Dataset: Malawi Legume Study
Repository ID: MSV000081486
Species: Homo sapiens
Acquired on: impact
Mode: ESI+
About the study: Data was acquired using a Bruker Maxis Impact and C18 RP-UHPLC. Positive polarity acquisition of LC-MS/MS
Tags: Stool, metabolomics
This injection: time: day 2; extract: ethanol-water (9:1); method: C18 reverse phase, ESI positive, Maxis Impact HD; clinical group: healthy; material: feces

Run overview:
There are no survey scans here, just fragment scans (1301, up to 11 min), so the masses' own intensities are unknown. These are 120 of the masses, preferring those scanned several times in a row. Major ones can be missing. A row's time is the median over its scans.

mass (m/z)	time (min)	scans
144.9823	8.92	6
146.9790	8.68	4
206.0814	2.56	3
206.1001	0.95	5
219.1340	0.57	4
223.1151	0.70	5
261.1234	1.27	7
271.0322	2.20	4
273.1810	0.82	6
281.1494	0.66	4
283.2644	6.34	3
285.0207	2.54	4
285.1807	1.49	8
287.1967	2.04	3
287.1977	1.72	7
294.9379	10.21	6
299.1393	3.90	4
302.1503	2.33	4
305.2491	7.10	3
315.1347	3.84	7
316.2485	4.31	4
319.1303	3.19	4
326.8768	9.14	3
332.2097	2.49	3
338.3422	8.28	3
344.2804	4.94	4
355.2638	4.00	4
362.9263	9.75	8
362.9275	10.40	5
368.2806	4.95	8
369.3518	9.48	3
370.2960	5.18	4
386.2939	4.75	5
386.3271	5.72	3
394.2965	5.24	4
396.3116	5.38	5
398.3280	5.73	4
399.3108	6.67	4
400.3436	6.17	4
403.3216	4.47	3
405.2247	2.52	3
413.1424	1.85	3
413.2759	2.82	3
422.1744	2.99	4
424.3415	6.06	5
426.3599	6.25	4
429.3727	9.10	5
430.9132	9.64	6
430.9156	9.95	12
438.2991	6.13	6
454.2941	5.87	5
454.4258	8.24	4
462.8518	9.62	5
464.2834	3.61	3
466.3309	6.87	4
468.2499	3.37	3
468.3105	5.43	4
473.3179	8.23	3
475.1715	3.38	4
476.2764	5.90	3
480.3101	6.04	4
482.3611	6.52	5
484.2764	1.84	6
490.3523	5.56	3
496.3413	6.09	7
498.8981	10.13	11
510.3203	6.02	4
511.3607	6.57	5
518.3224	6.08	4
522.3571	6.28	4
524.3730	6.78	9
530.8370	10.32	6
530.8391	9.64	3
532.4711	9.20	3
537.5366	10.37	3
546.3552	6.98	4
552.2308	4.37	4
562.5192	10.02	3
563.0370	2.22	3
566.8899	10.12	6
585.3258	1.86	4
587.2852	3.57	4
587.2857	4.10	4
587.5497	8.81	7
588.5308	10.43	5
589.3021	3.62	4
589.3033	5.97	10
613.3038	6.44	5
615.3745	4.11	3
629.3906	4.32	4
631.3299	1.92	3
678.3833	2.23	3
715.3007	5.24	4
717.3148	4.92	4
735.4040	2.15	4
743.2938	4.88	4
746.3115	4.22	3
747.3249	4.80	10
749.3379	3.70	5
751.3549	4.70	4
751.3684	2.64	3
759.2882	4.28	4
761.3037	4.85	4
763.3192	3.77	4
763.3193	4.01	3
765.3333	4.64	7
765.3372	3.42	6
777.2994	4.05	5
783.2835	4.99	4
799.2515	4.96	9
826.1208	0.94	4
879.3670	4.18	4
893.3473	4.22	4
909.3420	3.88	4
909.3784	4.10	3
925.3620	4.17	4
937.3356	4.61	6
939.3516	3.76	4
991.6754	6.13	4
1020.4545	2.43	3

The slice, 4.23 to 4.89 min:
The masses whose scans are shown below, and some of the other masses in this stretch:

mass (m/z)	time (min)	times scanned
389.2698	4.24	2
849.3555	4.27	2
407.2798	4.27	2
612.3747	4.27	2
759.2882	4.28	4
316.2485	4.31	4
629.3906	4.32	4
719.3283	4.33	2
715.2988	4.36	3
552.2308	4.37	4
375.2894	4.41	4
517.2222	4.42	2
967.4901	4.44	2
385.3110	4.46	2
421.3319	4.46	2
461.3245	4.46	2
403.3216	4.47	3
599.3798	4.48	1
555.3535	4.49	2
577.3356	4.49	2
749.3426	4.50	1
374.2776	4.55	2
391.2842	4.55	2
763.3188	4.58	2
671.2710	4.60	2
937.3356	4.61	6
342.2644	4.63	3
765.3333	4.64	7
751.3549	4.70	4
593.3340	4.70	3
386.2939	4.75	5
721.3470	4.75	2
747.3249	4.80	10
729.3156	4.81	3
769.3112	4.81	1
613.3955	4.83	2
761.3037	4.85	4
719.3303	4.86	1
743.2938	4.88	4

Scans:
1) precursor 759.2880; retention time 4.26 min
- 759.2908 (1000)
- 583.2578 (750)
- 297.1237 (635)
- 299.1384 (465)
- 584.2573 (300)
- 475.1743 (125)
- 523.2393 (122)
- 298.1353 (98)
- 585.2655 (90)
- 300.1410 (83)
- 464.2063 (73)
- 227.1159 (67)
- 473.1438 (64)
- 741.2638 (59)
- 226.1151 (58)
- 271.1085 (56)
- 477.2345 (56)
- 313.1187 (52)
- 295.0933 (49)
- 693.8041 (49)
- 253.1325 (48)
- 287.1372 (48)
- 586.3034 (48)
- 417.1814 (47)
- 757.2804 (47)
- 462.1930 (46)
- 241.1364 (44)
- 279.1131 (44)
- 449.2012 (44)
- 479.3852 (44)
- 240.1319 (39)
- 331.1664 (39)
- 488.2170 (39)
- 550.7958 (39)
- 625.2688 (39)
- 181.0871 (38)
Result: Likely formula C39H42N4O12 ([M+H]+, ion C39H43N4O12+). Confidence 0.80. Likely class: Tetrapyrroles and derivatives. This scan alone may not settle the call.
Peak formulas, by exact mass:
759.2908: C39H43N4O12+ (precursor)
488.2170: C28H30N3O5+
462.1930: C27H28NO6+
331.1664: C18H23N2O4+
313.1187: C17H17N2O4+
299.1384: C17H19N2O3+
297.1237: C17H17N2O3+
295.0933: C13H15N2O6+
279.1131: C17H15N2O2+
271.1085: C15H15N2O3+
253.1325: C16H17N2O+
181.0871: C10H13O3+

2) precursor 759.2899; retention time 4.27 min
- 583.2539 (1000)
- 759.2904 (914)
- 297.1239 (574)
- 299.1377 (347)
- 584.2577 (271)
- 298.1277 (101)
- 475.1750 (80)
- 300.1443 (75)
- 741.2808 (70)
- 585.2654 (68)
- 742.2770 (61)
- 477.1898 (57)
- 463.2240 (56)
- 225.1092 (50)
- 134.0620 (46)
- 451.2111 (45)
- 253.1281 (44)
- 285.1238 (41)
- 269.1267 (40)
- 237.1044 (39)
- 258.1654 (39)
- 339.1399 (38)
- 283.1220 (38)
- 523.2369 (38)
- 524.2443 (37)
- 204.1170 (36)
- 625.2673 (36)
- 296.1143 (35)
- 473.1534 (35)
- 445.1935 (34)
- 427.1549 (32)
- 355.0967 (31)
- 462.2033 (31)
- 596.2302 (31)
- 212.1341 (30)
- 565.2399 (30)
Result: Likely formula C39H42N4O12 ([M+H]+, ion C39H43N4O12+). Confidence 0.81. Likely class: Tetrapyrroles and derivatives. This scan alone may not settle the call.
Peak formulas, by exact mass:
759.2904: C39H43N4O12+ (precursor)
741.2808: C39H41N4O11+ (H2O lost)
300.1443: C14H22NO6+
299.1377: C17H19N2O3+
297.1239: C17H17N2O3+
285.1238: C16H17N2O3+
225.1092: C7H17N2O6+

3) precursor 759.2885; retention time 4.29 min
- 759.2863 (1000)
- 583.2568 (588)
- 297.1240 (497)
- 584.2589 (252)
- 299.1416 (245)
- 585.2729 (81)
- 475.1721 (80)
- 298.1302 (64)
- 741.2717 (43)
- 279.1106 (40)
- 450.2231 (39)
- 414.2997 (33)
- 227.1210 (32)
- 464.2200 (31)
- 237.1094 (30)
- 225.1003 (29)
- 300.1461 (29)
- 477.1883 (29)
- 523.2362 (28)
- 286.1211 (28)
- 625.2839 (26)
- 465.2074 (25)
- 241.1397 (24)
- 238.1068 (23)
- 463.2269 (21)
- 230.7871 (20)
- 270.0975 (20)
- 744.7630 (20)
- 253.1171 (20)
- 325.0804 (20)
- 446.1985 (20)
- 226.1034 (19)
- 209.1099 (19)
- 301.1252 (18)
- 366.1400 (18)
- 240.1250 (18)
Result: Likely formula C39H42N4O12 ([M+H]+, ion C39H43N4O12+). Confidence 0.88. Likely class: Tetrapyrroles and derivatives.
Peak formulas, by exact mass:
759.2863: C39H43N4O12+ (precursor)
741.2717: C39H41N4O11+ (H2O lost)
583.2568: C33H35N4O6+ (C6H8O6 lost)
297.1240: C17H17N2O3+
241.1397: C8H21N2O6+
237.1094: C8H17N2O6+

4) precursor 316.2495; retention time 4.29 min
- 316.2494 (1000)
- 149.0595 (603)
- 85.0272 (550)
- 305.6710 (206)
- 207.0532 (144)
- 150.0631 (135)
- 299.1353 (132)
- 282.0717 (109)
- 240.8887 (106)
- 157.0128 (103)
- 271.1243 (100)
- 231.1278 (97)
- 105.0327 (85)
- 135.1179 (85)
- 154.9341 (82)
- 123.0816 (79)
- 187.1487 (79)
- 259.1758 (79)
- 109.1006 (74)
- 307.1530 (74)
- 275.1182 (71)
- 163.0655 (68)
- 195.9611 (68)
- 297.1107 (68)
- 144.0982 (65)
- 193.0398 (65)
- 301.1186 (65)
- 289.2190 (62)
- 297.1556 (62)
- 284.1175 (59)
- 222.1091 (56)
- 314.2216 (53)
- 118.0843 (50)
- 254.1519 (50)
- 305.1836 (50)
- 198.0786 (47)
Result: Ion formula C17H34NO4+; adduct and structure open. This scan alone may not settle the call.

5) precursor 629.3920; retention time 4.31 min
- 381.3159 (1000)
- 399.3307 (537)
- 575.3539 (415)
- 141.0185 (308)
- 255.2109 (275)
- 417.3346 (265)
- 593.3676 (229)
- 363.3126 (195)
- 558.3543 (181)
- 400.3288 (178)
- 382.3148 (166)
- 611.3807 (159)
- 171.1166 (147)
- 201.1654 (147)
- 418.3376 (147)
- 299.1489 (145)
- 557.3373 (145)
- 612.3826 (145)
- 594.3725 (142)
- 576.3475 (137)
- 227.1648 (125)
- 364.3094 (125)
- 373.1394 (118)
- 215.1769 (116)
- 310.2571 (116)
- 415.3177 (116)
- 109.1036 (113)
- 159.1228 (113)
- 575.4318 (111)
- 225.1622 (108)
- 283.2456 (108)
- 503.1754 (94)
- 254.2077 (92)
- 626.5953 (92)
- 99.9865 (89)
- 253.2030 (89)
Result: Best ion formula, uncertain: C33H57O11+.

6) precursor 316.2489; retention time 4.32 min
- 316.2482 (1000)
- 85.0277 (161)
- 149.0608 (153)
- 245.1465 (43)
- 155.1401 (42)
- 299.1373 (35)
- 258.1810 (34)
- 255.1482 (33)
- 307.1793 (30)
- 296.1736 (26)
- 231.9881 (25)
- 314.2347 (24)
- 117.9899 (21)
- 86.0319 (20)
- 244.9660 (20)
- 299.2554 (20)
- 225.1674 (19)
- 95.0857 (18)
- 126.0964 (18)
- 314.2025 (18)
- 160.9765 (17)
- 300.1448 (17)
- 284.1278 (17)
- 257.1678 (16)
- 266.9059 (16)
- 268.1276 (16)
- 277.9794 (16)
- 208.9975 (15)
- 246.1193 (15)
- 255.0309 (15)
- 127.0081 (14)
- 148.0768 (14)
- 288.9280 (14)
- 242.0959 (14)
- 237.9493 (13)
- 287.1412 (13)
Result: Best ion formula, uncertain: C17H34NO4+.

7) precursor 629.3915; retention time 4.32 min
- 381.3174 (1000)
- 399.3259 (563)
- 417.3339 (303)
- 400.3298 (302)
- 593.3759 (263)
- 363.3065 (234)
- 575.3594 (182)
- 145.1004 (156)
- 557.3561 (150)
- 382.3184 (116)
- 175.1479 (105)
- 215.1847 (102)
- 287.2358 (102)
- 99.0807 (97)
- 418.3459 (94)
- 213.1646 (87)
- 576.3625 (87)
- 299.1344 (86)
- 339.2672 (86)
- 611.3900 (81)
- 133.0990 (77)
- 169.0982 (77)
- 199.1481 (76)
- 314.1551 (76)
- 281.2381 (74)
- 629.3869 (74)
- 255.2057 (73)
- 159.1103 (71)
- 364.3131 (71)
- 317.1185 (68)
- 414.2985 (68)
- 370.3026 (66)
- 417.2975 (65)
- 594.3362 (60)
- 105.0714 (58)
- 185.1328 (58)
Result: Best ion formula, uncertain: C33H57O11+.

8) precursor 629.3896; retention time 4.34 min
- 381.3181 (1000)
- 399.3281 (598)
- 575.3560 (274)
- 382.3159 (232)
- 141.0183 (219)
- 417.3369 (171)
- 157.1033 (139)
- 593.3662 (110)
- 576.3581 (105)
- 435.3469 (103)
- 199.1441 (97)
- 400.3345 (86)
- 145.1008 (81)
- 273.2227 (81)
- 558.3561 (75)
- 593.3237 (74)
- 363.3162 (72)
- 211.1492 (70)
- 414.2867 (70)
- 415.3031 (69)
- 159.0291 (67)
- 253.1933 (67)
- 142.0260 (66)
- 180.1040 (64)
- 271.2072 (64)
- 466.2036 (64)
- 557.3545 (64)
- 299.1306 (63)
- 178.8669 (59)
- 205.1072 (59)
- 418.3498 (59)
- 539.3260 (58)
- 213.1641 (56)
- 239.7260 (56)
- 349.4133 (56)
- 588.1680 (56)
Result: Best ion formula, uncertain: C33H57O11+.

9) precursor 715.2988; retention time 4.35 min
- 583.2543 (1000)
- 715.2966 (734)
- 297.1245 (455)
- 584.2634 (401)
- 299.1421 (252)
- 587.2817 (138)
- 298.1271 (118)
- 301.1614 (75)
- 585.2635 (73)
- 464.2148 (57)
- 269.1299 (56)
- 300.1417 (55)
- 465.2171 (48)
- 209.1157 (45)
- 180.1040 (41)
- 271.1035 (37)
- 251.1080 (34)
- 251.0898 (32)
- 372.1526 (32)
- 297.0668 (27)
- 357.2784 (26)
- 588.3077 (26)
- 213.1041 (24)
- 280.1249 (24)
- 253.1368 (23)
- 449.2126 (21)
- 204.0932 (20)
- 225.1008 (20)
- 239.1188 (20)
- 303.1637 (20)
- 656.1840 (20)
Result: Likely formula C38H42N4O10 ([M+H]+, ion C38H43N4O10+). Confidence 0.88. Likely class: Tetrapyrroles and derivatives.
Peak formulas, by exact mass:
715.2966: C38H43N4O10+ (precursor)
301.1614: C10H25N2O8+
299.1421: C22H19O+
297.1245: C17H17N2O3+
269.1299: C16H17N2O2+

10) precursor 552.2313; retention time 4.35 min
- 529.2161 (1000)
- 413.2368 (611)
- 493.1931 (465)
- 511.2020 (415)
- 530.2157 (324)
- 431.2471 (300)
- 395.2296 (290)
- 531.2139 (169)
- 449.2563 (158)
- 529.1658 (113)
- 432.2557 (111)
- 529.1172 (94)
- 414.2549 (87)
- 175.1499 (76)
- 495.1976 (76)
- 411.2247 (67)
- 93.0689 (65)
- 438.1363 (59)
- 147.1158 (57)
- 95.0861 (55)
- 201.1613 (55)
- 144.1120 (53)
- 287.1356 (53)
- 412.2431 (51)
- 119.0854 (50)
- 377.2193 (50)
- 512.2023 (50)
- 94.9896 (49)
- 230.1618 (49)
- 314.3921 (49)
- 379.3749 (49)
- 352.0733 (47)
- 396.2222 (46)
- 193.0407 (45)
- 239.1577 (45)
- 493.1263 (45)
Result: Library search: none. Formula: undetermined. Low-mass fragments fit 144.1120 C6H14N3O+, 119.0854 C9H11+, 95.0861 C7H11+.

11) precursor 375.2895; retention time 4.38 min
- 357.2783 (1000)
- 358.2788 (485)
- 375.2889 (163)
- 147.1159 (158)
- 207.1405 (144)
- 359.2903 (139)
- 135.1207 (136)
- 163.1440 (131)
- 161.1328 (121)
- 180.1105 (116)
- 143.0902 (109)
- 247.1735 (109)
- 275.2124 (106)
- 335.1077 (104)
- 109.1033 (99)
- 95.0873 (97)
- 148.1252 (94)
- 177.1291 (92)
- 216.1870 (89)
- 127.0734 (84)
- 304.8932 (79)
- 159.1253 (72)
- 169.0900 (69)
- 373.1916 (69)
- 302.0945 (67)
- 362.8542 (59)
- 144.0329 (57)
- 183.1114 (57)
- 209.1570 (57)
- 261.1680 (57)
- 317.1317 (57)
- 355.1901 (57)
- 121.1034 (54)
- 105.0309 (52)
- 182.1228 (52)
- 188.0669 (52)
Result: Ion formula C24H39O3+; adduct and structure open. Much of the strong signal is not assigned to this ion.

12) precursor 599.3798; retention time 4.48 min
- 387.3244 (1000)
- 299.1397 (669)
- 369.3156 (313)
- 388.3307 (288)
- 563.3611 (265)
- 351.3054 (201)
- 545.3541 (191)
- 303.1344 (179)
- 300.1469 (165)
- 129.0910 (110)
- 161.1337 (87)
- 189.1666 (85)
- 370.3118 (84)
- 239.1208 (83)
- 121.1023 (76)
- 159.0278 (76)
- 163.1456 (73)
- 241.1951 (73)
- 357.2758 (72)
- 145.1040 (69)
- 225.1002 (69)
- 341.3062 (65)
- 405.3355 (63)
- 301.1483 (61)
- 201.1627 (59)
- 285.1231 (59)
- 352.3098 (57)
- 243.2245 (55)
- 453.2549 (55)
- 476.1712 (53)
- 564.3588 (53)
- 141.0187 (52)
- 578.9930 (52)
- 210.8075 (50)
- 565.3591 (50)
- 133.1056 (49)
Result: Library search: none. Formula: undetermined. Precursor loses 2 H2O to 563.3611. Low-mass fragments fit 161.1337 C12H17+, 121.1023 C9H13+.

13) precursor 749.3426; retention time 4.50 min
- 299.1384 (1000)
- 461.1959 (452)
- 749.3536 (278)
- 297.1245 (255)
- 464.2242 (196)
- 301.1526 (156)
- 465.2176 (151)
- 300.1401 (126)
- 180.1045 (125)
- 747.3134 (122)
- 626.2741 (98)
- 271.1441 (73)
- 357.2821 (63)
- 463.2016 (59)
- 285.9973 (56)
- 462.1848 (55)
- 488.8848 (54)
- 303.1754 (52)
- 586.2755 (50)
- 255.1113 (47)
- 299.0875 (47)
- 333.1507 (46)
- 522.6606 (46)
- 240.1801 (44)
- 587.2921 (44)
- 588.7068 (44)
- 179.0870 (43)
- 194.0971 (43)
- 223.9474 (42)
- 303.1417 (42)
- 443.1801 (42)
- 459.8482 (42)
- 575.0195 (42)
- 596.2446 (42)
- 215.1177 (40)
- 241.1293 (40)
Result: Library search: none. Candidate ion formulas, none certain: C40H53N4O6S2+, score 0.10.

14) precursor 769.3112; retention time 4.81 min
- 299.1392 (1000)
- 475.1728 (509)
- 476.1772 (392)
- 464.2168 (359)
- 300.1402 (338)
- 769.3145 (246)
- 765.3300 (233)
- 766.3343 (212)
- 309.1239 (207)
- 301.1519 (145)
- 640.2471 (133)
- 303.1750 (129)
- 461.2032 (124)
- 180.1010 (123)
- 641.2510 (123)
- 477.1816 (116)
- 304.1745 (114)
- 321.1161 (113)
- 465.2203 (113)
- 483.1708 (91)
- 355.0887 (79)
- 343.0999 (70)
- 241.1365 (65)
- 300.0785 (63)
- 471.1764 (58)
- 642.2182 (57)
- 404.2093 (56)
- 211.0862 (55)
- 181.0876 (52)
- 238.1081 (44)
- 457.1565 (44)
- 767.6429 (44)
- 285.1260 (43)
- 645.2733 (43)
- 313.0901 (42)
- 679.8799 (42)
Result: Best ion formula, uncertain: C39H46N4NaO11+. This ion alone may not settle the call. Confidence 0.55.
Peak formulas, by exact mass:
769.3145: C39H46N4NaO11+ (precursor)
476.1772: C24H27N3NaO6+
303.1750: C22H23O+
238.1081: C12H16NO4+
211.0862: C13H11N2O+
180.1010: C10H14NO2+

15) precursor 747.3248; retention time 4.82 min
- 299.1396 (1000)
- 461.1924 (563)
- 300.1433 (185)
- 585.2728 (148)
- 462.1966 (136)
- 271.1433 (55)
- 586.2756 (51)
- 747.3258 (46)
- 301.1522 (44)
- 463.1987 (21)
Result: Tentatively C=CC1=C(C)C(=Cc2[nH]c(Cc3[nH]c(C=C4NC(=O)C(C)=C4C=C)c(C)c3CCC(=O)OCC3OC(O)C(O)C(O)C3O)c(CCC(=O)O)c2C)NC1=O or a related isomer (C39H46N4O11, [M+H]+). Confidence 0.52.
Chance of each structure for C39H46N4O11 [M+H]+:
C=CC1=C(C)C(=Cc2[nH]c(Cc3[nH]c(C=C4NC(=O)C(C)=C4C=C)c(C)c3CCC(=O)OCC3OC(O)C(O)C(O)C3O)c(CCC(=O)O)c2C)NC1=O, p=8%
C=CC1=C(C)C(=Cc2[nH]c(Cc3[nH]c(C=C4NC(=O)C(C)=C4C=C)c(C)c3CCC(=O)O)c(CCC(=O)OC3OC(CO)C(O)C(O)C3O)c2C)NC1=O, p=8%
C=CC1=C(C)C(=Cc2[nH]c(Cc3[nH]c(C=C4NC(=O)C(C)=C4C=C)c(C)c3CCC(=O)O)c(CCC(=O)OC3C(O)OC(CO)C(O)C3O)c2C)NC1=O (in silico), p=3%
something else, p=81%
Peak formulas, by exact mass:
747.3258: C39H47N4O11+ (precursor)
299.1396: C17H19N2O3+
271.1433: C16H19N2O2+

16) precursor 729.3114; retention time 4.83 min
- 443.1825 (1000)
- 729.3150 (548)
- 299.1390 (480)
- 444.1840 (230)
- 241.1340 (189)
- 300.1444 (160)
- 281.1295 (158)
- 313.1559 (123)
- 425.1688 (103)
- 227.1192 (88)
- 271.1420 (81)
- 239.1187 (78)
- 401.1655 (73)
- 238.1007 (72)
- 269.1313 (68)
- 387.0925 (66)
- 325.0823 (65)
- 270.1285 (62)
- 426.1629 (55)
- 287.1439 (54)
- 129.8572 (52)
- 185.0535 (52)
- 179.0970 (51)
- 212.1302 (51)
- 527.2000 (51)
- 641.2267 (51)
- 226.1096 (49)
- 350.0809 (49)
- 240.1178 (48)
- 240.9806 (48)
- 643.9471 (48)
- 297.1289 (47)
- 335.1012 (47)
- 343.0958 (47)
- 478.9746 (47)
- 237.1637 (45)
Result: Best ion formula, uncertain: C39H45N4O10+. This ion alone may not settle the call. Confidence 0.53.
Peak formulas, by exact mass:
729.3150: C39H45N4O10+ (precursor)
641.2267: C34H33N4O9+ (C5H12O lost)
527.2000: C27H31N2O9+
325.0823: C17H13N2O5+
313.1559: C18H21N2O3+
299.1390: C17H19N2O3+
281.1295: C17H17N2O2+
269.1313: C21H17+
241.1340: C15H17N2O+
240.1178: C7H18N3O6+
239.1187: C15H15N2O+
237.1637: C18H21+
227.1192: C14H15N2O+

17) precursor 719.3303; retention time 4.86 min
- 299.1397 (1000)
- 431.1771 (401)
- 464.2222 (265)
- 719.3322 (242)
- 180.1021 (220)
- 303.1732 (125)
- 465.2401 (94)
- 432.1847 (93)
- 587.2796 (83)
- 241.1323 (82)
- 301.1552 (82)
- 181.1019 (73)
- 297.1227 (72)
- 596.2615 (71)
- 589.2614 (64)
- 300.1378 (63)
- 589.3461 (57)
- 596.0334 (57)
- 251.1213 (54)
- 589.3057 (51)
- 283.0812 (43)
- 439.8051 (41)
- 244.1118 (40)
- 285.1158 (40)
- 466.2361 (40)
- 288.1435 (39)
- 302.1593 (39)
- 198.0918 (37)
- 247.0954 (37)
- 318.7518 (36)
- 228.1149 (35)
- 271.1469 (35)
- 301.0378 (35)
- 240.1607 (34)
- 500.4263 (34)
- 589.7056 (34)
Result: Best ion formula, uncertain: C38H47N4O10+. Confidence 0.59. Likely class: Tetrapyrroles and derivatives.
Peak formulas, by exact mass:
719.3322: C38H47N4O10+ (precursor)
589.3057: C33H41N4O6+ (C5H6O4 lost)
432.1847: C19H30NO10+
431.1771: C17H27N4O9+
303.1732: C22H23O+
301.1552: C17H21N2O3+
299.1397: C17H19N2O3+
297.1227: C17H17N2O3+
241.1323: C15H17N2O+
181.1019: C14H13+
180.1021: C10H14NO2+

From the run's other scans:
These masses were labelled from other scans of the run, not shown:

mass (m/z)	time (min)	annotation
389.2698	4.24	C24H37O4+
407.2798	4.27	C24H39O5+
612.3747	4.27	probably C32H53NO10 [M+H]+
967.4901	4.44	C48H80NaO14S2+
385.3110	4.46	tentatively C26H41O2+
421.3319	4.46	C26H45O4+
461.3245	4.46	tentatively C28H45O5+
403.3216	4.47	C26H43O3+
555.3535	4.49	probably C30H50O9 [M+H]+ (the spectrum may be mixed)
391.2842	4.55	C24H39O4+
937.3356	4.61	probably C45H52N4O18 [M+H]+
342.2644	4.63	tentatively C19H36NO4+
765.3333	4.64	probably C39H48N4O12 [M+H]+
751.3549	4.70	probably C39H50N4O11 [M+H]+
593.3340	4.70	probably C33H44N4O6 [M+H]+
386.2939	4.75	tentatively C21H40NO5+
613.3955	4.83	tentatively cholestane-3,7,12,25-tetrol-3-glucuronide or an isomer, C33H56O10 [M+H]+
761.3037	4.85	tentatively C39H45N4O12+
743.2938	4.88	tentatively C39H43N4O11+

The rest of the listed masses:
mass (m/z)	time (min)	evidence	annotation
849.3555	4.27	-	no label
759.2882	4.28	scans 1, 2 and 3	probably C39H42N4O12 [M+H]+
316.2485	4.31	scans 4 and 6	probably C17H34NO4+
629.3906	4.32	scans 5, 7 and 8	tentatively C33H57O11+
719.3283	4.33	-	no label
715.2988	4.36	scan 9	probably C38H42N4O10 [M+H]+
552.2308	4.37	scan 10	no label
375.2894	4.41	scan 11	probably C24H39O3+ (the spectrum may be mixed)
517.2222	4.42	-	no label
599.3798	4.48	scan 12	no label
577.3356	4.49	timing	probably [M+Na]+ of the molecule that gives 555.3535 (C30H50O9)
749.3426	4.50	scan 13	no label
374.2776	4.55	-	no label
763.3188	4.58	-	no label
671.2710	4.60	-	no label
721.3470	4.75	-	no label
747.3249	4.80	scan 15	tentatively C=CC1=C(C)C(=Cc2[nH]c(Cc3[nH]c(C=C4NC(=O)C(C)=C4C=C)c(C)c3CCC(=O)OCC3OC(O)C(O)C(O)C3O)c(CCC(=O)O)c2C)NC1=O or an isomer, C39H46N4O11 [M+H]+
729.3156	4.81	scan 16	tentatively C39H45N4O10+
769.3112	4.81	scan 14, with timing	probably [M+Na]+ of the molecule that gives 747.3249 (C39H46N4O11)
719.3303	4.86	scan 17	tentatively C38H47N4O10+

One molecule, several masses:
- At 4.49 min, 2 masses probably come from one molecule, C30H50O9: 555.3535 [M+H]+ and 577.3356 [M+Na]+.
- At 4.80 min, 2 masses probably come from one molecule, tentatively C=CC1=C(C)C(=Cc2[nH]c(Cc3[nH]c(C=C4NC(=O)C(C)=C4C=C)c(C)c3CCC(=O)OCC3OC(O)C(O)C(O)C3O)c(CCC(=O)O)c2C)NC1=O or an isomer (C39H46N4O11): 747.3249 [M+H]+ and 769.3112 [M+Na]+.